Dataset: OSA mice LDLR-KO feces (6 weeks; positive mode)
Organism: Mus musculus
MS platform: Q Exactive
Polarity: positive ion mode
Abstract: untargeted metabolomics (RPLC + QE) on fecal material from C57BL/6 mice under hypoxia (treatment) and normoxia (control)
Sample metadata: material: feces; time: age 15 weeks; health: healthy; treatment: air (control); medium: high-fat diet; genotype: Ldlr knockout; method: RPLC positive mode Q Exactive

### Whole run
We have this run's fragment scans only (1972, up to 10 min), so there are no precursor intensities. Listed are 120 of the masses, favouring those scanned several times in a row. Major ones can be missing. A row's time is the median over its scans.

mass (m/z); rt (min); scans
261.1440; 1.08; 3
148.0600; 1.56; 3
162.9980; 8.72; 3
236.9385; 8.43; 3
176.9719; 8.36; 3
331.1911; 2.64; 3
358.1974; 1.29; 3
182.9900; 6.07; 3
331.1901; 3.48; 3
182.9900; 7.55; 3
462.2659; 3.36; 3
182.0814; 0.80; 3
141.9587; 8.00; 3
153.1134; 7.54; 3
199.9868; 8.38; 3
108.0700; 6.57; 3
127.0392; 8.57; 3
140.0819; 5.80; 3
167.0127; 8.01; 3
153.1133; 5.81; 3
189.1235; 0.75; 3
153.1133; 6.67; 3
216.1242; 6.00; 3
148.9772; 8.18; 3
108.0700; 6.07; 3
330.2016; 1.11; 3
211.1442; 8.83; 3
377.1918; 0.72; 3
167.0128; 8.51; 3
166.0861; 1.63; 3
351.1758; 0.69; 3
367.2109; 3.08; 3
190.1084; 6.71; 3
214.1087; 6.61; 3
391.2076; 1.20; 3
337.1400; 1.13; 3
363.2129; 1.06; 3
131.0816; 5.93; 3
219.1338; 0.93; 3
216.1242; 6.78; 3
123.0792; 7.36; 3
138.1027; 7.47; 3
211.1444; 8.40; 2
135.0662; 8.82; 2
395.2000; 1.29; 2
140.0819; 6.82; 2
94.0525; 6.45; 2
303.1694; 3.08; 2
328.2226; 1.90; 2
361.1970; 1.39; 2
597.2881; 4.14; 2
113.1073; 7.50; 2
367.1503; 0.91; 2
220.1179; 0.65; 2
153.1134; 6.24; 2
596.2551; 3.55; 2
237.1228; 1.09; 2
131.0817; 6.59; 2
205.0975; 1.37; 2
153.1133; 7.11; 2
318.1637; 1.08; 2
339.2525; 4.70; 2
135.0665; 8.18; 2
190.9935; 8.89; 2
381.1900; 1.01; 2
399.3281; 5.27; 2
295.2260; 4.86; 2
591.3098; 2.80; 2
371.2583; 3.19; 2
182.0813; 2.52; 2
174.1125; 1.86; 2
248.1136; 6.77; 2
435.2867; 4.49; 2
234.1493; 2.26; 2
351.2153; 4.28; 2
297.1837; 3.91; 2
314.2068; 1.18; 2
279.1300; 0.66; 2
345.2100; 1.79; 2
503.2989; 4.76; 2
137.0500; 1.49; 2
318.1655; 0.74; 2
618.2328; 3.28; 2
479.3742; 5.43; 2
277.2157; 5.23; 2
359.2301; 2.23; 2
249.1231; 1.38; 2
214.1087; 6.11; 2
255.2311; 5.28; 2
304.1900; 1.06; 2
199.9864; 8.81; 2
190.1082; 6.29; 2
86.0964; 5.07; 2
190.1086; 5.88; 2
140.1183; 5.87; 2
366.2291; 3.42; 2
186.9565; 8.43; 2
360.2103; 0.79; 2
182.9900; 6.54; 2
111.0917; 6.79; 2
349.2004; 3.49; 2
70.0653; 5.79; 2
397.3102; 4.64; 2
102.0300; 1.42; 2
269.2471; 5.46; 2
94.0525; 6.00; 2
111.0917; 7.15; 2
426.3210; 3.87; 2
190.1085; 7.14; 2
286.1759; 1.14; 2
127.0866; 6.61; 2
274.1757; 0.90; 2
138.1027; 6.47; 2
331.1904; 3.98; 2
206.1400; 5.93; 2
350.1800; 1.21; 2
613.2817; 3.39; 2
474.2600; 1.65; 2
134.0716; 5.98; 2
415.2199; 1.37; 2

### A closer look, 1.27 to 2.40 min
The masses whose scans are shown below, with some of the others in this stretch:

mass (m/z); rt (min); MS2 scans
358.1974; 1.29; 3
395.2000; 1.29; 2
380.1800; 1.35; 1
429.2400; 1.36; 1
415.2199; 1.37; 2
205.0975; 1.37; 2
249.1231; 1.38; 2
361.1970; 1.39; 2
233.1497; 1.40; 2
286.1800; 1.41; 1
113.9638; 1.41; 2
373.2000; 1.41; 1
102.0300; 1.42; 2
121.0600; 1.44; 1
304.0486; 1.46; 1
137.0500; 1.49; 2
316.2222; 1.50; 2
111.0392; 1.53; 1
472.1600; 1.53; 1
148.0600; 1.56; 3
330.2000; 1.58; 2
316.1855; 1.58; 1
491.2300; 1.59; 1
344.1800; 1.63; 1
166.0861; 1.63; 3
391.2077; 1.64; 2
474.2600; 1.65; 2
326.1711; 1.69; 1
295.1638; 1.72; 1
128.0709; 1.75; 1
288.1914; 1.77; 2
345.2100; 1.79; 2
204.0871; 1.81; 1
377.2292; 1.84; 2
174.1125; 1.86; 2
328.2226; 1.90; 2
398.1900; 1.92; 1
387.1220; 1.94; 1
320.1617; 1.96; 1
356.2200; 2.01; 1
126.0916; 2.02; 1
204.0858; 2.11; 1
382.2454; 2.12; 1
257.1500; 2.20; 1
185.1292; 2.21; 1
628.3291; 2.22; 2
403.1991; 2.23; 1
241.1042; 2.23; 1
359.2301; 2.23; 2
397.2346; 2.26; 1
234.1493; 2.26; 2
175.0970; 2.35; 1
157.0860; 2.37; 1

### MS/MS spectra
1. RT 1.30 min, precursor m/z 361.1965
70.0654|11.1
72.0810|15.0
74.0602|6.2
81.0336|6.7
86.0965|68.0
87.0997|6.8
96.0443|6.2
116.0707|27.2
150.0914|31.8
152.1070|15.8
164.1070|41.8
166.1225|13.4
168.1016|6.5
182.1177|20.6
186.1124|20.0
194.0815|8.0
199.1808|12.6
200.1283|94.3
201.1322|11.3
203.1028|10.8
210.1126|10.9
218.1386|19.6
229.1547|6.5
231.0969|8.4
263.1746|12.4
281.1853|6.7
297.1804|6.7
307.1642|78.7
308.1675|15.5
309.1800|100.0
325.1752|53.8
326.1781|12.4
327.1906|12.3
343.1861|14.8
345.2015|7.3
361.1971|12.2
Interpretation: Likely formula C16H28N2O7 ([M+H]+, ion C16H29N2O7+).
Peak assignments:
361.1971 C16H29N2O7+ precursor
343.1861 C16H27N2O6+
325.1752 C16H25N2O5+
307.1642 C16H23N2O4+
297.1804 C15H25N2O4+
281.1853 C15H25N2O3+
263.1746 C15H23N2O2+
231.0969 C9H15N2O5+
229.1547 C11H21N2O3+
218.1386 C10H20NO4+
210.1126 C11H16NO3+
203.1028 C8H15N2O4+
200.1283 C10H18NO3+
199.1808 C11H23N2O+
194.0815 C10H12NO3+
186.1124 C9H16NO3+
182.1177 C10H16NO2+
168.1016 C9H14NO2+
166.1225 C10H16NO+
164.1070 C10H14NO+
152.1070 C9H14NO+
150.0914 C9H12NO+
116.0707 C5H10NO2+
96.0443 C5H6NO+
86.0965 C5H12N+
81.0336 C5H5O+
74.0602 C3H8NO+
72.0810 C4H10N+
70.0654 C4H8N+

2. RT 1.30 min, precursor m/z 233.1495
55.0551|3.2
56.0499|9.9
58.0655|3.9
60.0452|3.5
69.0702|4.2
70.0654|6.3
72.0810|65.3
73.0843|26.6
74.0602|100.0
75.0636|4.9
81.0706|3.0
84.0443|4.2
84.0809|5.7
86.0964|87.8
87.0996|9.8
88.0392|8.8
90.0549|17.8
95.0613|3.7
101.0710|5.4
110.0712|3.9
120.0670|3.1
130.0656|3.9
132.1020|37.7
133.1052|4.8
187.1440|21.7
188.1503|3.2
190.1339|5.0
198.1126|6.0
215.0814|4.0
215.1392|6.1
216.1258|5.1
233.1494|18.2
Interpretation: Likely formula C10H20N2O4 ([M+H]+, ion C10H21N2O4+). Class: Carboxylic acids and derivatives.
Peak assignments:
233.1494 C10H21N2O4+ precursor
215.1392 C10H19N2O3+
198.1126 C10H16NO3+
187.1440 C9H19N2O2+
132.1020 C6H14NO2+
101.0710 C4H9N2O+
90.0549 C3H8NO2+
88.0392 C3H6NO2+
86.0964 C5H12N+
84.0809 C5H10N+
84.0443 C4H6NO+
74.0602 C3H8NO+
72.0810 C4H10N+
70.0654 C4H8N+
69.0702 C5H9+
56.0499 C3H6N+
Ranked candidates for C10H20N2O4 [M+H]+:
Threonylleucine, CC(C)CC(NC(=O)C(N)C(C)O)C(=O)O (0.12)
Thr-Ile, CCC(C)C(NC(=O)C(N)C(C)O)C(=O)O (0.08)
other (0.80)

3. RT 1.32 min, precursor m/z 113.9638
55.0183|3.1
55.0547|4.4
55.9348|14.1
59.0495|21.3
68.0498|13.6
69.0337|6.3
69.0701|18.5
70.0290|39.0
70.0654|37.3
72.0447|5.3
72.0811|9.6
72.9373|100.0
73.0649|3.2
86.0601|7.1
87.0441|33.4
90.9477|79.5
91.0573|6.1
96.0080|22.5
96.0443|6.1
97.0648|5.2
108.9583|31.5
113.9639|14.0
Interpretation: Reads as iron adduct ion (FeC2H4NO+).

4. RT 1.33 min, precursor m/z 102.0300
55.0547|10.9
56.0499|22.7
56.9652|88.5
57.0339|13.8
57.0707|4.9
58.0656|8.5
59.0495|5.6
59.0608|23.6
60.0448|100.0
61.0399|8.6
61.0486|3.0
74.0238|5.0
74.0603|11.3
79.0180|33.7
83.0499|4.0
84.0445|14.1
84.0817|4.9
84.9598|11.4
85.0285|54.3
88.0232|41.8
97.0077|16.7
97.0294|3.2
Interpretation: Low-mass fragments fit 85.0285 C4H5O2+, 74.0238 C2H4NO2+, 57.0339 C3H5O+.

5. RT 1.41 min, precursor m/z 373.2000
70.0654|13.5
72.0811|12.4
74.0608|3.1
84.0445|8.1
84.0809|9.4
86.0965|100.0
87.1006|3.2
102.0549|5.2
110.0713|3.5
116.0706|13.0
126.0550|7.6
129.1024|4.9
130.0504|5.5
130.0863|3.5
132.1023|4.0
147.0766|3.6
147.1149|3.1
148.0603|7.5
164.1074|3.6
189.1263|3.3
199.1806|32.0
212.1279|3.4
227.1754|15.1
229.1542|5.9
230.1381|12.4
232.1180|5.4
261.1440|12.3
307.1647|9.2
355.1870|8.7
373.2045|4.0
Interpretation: Low-mass fragments fit 130.0504 C5H8NO3+, 116.0706 C5H10NO2+, 102.0549 C4H8NO2+, 86.0965 C5H12N+, 84.0809 C5H10N+, 84.0445 C4H6NO+, 72.0811 C4H10N+, 70.0654 C4H8N+.

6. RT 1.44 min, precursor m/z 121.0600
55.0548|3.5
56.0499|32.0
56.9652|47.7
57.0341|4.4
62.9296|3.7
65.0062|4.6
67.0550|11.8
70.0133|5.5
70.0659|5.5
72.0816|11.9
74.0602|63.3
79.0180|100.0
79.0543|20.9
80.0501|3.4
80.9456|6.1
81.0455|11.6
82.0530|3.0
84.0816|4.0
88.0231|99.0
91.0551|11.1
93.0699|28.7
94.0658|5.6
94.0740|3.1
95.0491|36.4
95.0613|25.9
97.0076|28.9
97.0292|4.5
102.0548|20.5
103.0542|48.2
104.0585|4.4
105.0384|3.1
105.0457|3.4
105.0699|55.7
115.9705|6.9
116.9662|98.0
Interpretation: Low-mass fragments fit 74.0602 C3H8NO+, 70.0659 C4H8N+, 56.0499 C3H6N+.

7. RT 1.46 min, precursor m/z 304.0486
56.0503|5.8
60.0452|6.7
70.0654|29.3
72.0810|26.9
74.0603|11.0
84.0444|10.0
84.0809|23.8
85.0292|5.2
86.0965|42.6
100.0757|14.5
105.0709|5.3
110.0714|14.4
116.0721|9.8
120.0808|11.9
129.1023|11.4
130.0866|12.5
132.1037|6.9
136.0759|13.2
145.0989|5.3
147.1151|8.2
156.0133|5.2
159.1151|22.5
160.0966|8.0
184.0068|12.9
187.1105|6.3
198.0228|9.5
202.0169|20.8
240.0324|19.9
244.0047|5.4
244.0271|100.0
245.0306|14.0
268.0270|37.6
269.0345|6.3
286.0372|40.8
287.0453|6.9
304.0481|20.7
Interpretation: Precursor loses H2O to 286.0372, 2 H2O to 268.0270, C2H4O2 to 244.0271, CH2O2 + H2O to 240.0324. Ranked ion formulas (unconfirmed): C11H14NO7S+, score 0.87. The first would be C11H13NO7S as [M+H]+. If C11H14NO7S+: fragments: 286.0372 C11H12NO6S+, 268.0270 C11H10NO5S+, 244.0271 C9H10NO5S+, 240.0324 C10H10NO4S+, 202.0169 C7H8NO4S+, 198.0228 C8H8NO3S+, 184.0068 C7H6NO3S+, 156.0133 C2H6NO7+, 136.0759 C8H10NO+, 120.0808 C8H10N+, 105.0709 C8H9+, 100.0757 C5H10NO+, 85.0292 C4H5O2+, 84.0809 C5H10N+, 84.0444 C4H6NO+, 74.0603 C3H8NO+, 72.0810 C4H10N+, 70.0654 C4H8N+, 60.0452 C2H6NO+, 56.0503 C3H6N+.

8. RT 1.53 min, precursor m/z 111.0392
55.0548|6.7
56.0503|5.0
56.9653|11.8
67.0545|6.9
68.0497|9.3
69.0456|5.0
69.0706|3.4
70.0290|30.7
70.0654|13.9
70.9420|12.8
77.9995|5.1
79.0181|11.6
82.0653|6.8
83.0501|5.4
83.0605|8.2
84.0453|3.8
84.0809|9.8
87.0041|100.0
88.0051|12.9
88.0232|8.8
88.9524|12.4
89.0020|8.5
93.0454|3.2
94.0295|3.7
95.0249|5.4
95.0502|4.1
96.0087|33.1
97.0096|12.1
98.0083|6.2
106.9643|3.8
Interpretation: Not annotated.

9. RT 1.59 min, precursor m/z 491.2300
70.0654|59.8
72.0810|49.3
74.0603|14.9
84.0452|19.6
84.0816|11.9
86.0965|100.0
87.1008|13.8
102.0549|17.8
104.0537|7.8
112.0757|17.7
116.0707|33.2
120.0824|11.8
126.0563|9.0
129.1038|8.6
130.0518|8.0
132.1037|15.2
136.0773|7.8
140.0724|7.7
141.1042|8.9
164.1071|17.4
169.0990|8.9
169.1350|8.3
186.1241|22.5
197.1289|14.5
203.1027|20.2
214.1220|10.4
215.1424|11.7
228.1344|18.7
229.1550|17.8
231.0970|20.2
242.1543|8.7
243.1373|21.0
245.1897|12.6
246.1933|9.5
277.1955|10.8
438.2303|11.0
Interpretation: Low-mass fragments fit 116.0707 C5H10NO2+, 102.0549 C4H8NO2+, 86.0965 C5H12N+, 84.0816 C5H10N+, 84.0452 C4H6NO+, 74.0603 C3H8NO+, 72.0810 C4H10N+, 70.0654 C4H8N+.

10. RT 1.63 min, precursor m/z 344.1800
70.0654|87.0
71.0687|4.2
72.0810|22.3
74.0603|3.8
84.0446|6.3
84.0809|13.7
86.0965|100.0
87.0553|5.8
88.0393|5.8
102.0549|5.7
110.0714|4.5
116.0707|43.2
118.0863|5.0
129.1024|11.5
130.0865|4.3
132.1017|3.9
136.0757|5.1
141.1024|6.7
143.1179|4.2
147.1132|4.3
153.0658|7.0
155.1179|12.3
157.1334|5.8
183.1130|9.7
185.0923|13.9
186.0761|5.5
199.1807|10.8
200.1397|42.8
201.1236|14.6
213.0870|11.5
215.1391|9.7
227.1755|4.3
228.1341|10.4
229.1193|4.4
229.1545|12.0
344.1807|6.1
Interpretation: Ion formula probably C15H26N3O6+.
Peak assignments:
344.1807 C15H26N3O6+ precursor
229.1545 C11H21N2O3+
229.1193 C10H17N2O4+
228.1341 C10H18N3O3+
227.1755 C12H23N2O2+
215.1391 C10H19N2O3+
213.0870 C9H13N2O4+
201.1236 C9H17N2O3+
200.1397 C9H18N3O2+
199.1807 C11H23N2O+
186.0761 C8H12NO4+
185.0923 C8H13N2O3+
183.1130 C9H15N2O2+
157.1334 C8H17N2O+
155.1179 C8H15N2O+
153.0658 C7H9N2O2+
147.1132 C6H15N2O2+
143.1179 C7H15N2O+
141.1024 C7H13N2O+
136.0757 C8H10NO+
130.0865 C6H12NO2+
129.1024 C6H13N2O+
118.0863 C5H12NO2+
116.0707 C5H10NO2+
110.0714 C5H8N3+
102.0549 C4H8NO2+
88.0393 C3H6NO2+
87.0553 C3H7N2O+
86.0965 C5H12N+
84.0809 C5H10N+
84.0446 C4H6NO+
72.0810 C4H10N+
70.0654 C4H8N+

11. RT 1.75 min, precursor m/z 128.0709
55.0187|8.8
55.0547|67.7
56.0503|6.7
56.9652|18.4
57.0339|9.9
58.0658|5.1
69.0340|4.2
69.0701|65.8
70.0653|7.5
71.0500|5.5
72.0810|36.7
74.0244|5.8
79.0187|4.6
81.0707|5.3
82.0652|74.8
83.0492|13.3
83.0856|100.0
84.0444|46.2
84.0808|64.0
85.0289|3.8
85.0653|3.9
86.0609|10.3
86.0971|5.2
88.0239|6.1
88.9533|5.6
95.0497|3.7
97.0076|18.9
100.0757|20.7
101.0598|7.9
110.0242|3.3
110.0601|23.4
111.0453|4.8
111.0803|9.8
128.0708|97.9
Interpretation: Ion formula C6H10NO2+; adduct and structure open.
Peak assignments:
128.0708 C6H10NO2+ precursor
110.0601 C6H8NO+
101.0598 C5H9O2+
100.0757 C5H10NO+
86.0609 C4H8NO+
84.0808 C5H10N+
84.0444 C4H6NO+
83.0492 C5H7O+
82.0652 C5H8N+
79.0187 C5H3O+
74.0244 C2H4NO2+
72.0810 C4H10N+
71.0500 C4H7O+
70.0653 C4H8N+
69.0701 C5H9+
69.0340 C4H5O+
58.0658 C3H8N+
57.0339 C3H5O+
56.0503 C3H6N+
55.0547 C4H7+
55.0187 C3H3O+

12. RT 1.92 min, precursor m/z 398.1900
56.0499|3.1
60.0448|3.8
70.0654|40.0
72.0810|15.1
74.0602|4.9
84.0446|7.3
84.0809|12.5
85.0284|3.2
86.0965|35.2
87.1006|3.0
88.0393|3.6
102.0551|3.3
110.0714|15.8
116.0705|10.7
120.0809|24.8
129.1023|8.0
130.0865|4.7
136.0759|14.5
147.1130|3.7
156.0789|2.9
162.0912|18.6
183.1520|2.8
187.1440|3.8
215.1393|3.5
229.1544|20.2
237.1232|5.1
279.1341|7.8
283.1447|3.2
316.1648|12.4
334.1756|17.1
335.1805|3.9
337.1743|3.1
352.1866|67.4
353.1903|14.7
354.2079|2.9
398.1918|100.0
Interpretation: Ion formula probably C18H28N3O7+.
Peak assignments:
398.1918 C18H28N3O7+ precursor
352.1866 C17H26N3O5+
337.1743 C17H25N2O5+
334.1756 C17H24N3O4+
316.1648 C17H22N3O3+
283.1447 C17H19N2O2+
279.1341 C14H19N2O4+
237.1232 C12H17N2O3+
229.1544 C11H21N2O3+
215.1393 C10H19N2O3+
187.1440 C9H19N2O2+
162.0912 C10H12NO+
147.1130 C6H15N2O2+
136.0759 C8H10NO+
130.0865 C6H12NO2+
129.1023 C6H13N2O+
120.0809 C8H10N+
116.0705 C5H10NO2+
110.0714 C5H8N3+
102.0551 C4H8NO2+
88.0393 C3H6NO2+
86.0965 C5H12N+
85.0284 C4H5O2+
84.0809 C5H10N+
84.0446 C4H6NO+
74.0602 C3H8NO+
72.0810 C4H10N+
70.0654 C4H8N+
60.0448 C2H6NO+
56.0499 C3H6N+

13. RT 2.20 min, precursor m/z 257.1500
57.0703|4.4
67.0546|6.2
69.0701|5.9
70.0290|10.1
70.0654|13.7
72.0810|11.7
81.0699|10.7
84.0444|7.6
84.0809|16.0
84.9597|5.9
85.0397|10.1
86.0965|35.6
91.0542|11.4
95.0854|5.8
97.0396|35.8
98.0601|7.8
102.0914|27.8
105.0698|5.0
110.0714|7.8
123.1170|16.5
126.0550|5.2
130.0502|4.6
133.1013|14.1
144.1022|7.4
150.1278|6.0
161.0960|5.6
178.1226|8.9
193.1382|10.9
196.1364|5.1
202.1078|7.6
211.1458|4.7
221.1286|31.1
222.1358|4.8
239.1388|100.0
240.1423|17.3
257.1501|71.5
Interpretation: [M+H]+ of C12H20N2O4; best candidate, uncertain: O=C(O)CCCCCCC1OCC2NC(=O)NC21.
Peak assignments:
257.1501 C12H21N2O4+ precursor
239.1388 C12H19N2O3+
221.1286 C12H17N2O2+
202.1078 C9H16NO4+
178.1226 C11H16NO+
161.0960 C11H13O+
150.1278 C10H16N+
144.1022 C7H14NO2+
133.1013 C10H13+
130.0502 C5H8NO3+
126.0550 C6H8NO2+
123.1170 C9H15+
105.0698 C8H9+
102.0914 C5H12NO+
98.0601 C5H8NO+
97.0396 C4H5N2O+
95.0854 C7H11+
91.0542 C7H7+
86.0965 C5H12N+
85.0397 C3H5N2O+
84.0809 C5H10N+
84.0444 C4H6NO+
81.0699 C6H9+
72.0810 C4H10N+
70.0654 C4H8N+
70.0290 C3H4NO+
69.0701 C5H9+
67.0546 C5H7+
57.0703 C4H9+
Ranked candidates for C12H20N2O4 [M+H]+:
O=C(O)CCCCCCC1OCC2NC(=O)NC21 (0.55)
other (0.45)

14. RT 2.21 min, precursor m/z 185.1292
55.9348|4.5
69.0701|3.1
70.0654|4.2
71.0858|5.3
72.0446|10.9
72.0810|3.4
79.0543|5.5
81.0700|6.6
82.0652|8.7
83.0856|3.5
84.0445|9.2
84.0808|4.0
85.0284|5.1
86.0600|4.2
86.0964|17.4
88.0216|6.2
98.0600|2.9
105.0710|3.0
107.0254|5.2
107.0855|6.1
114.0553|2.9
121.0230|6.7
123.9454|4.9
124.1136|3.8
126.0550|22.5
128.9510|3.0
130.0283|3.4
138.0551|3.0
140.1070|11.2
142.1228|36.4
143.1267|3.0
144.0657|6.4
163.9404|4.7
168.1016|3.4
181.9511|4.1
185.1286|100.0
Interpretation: Likely formula C9H16N2O2 ([M+H]+, ion C9H17N2O2+).
Peak assignments:
185.1286 C9H17N2O2+ precursor
168.1016 C9H14NO2+
142.1228 C8H16NO+
140.1070 C8H14NO+
126.0550 C6H8NO2+
114.0553 C5H8NO2+
107.0855 C8H11+
98.0600 C5H8NO+
86.0964 C5H12N+
86.0600 C4H8NO+
85.0284 C4H5O2+
84.0808 C5H10N+
84.0445 C4H6NO+
83.0856 C6H11+
82.0652 C5H8N+
81.0700 C6H9+
79.0543 C6H7+
72.0810 C4H10N+
72.0446 C3H6NO+
71.0858 C5H11+
70.0654 C4H8N+
69.0701 C5H9+

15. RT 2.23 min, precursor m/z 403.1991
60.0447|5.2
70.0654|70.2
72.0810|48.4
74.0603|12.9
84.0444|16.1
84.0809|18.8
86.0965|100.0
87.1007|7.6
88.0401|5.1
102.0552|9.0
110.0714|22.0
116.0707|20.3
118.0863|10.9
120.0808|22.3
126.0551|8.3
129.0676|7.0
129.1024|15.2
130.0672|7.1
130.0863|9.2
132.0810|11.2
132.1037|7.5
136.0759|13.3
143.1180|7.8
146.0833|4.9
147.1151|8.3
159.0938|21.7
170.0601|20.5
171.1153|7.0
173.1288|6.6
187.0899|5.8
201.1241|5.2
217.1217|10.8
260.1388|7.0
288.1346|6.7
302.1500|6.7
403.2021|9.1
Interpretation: Ion formula probably C20H27N4O5+.
Peak assignments:
403.2021 C20H27N4O5+ precursor
302.1500 C16H20N3O3+
288.1346 C15H18N3O3+
260.1388 C14H18N3O2+
217.1217 C14H17O2+
201.1241 C9H17N2O3+
173.1288 C8H17N2O2+
170.0601 C11H8NO+
143.1180 C7H15N2O+
136.0759 C8H10NO+
132.0810 C9H10N+
130.0863 C6H12NO2+
129.1024 C6H13N2O+
126.0551 C6H8NO2+
120.0808 C8H10N+
118.0863 C5H12NO2+
116.0707 C5H10NO2+
110.0714 C5H8N3+
102.0552 C4H8NO2+
88.0401 C3H6NO2+
86.0965 C5H12N+
84.0809 C5H10N+
84.0444 C4H6NO+
74.0603 C3H8NO+
72.0810 C4H10N+
70.0654 C4H8N+
60.0447 C2H6NO+

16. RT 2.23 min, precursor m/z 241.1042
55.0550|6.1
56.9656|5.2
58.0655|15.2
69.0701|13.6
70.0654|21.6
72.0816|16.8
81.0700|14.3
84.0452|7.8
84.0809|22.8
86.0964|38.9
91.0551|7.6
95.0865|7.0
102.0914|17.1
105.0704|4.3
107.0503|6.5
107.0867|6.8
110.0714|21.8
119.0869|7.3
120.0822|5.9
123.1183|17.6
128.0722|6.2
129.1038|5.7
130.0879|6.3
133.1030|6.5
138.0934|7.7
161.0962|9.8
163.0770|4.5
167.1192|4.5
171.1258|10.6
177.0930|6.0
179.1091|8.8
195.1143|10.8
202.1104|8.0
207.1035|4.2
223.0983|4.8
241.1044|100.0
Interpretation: Low-mass fragments fit 105.0704 C8H9+, 95.0865 C7H11+, 91.0551 C7H7+, 86.0964 C5H12N+, 84.0809 C5H10N+, 81.0700 C6H9+, 69.0701 C5H9+, 55.0550 C4H7+.

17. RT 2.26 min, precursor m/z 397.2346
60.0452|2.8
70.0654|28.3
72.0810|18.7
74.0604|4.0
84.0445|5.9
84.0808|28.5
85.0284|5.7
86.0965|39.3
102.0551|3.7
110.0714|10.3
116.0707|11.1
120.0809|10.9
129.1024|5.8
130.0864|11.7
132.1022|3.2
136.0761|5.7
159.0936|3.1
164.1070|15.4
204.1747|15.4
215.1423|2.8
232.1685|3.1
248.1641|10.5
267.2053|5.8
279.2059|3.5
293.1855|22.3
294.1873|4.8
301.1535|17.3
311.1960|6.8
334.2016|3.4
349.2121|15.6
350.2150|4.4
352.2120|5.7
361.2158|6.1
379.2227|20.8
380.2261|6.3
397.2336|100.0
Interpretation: Precursor loses H2O to 379.2227, CH3NO to 352.2120. Low-mass fragments fit 136.0761 C8H10NO+, 120.0809 C8H10N+, 116.0707 C5H10NO2+, 102.0551 C4H8NO2+, 86.0965 C5H12N+, 85.0284 C4H5O2+, 84.0808 C5H10N+, 84.0445 C4H6NO+, 74.0604 C3H8NO+, 72.0810 C4H10N+, 70.0654 C4H8N+, 60.0452 C2H6NO+. Ranked ion formulas (unconfirmed): C20H33N2O6+, score 0.25.

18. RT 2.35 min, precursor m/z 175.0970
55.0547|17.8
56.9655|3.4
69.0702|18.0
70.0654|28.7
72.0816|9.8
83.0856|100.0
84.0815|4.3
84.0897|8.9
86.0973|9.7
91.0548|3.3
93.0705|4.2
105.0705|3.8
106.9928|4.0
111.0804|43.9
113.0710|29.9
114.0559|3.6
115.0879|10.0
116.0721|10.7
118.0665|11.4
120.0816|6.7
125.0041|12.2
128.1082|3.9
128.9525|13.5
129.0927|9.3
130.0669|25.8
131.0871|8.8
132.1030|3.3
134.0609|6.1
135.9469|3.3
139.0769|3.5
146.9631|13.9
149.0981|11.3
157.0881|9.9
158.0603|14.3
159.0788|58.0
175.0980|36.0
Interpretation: Precursor loses CH2O2 + H2O to 111.0804. Low-mass fragments fit 120.0816 C8H10N+, 113.0710 C5H9N2O+, 83.0856 C6H11+, 72.0816 C4H10N+, 70.0654 C4H8N+, 69.0702 C5H9+, 55.0547 C4H7+.

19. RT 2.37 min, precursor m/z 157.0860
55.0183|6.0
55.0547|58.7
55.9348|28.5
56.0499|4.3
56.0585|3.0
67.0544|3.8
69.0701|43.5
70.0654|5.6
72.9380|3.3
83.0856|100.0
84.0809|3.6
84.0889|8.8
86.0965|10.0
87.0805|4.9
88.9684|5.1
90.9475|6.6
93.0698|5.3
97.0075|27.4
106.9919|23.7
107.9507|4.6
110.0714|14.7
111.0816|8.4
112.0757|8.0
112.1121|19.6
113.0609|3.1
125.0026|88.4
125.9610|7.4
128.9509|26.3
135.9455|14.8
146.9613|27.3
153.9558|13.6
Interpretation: Precursor loses C2H2O3 to 83.0856. Low-mass fragments fit 93.0698 C7H9+, 83.0856 C6H11+, 69.0701 C5H9+, 55.0547 C4H7+, 55.0183 C3H3O+.

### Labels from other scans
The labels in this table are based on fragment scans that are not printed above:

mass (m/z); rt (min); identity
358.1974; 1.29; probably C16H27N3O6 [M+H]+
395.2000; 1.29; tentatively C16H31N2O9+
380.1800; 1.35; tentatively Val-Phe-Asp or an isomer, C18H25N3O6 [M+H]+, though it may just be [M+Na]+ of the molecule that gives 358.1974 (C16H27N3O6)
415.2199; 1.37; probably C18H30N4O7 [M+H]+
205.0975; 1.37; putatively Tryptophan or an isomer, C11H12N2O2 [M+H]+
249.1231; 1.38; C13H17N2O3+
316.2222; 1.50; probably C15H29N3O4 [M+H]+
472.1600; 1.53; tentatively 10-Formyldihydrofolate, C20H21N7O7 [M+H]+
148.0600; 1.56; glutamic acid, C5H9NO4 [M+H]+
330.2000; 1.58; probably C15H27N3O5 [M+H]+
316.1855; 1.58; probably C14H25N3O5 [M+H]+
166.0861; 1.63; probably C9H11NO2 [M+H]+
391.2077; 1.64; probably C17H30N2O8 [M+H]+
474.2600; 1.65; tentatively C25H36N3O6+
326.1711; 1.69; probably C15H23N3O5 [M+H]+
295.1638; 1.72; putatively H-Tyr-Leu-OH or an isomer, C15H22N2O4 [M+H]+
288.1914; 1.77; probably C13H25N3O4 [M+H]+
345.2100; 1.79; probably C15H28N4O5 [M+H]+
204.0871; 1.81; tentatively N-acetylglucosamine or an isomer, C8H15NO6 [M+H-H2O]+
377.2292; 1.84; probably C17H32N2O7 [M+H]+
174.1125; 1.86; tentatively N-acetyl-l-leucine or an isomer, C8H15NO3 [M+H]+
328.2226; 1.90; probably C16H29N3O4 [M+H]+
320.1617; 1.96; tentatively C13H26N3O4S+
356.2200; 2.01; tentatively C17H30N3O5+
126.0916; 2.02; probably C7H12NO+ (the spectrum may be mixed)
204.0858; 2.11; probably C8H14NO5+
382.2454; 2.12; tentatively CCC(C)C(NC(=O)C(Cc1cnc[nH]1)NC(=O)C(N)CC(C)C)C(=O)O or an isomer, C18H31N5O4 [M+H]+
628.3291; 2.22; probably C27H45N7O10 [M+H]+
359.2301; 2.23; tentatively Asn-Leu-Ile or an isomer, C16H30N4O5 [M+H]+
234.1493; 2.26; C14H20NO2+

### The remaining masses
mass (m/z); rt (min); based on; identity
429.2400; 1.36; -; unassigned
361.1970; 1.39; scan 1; probably C16H28N2O7 [M+H]+
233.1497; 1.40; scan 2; probably C10H20N2O4 [M+H]+
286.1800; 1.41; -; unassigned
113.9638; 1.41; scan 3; probably an iron adduct ion
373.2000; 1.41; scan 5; unassigned
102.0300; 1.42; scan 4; unassigned
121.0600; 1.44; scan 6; unassigned
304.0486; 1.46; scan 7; unassigned
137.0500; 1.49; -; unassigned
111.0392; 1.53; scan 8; unassigned
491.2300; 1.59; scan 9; unassigned
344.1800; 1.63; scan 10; tentatively C15H26N3O6+
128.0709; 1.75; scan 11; C6H10NO2+
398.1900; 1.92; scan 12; tentatively C18H28N3O7+
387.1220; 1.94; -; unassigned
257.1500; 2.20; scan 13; tentatively O=C(O)CCCCCCC1OCC2NC(=O)NC21, C12H20N2O4 [M+H]+
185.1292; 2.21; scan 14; probably C9H16N2O2 [M+H]+
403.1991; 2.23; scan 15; tentatively C20H27N4O5+
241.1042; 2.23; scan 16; unassigned
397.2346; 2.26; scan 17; unassigned
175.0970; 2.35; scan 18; unassigned
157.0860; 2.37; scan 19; unassigned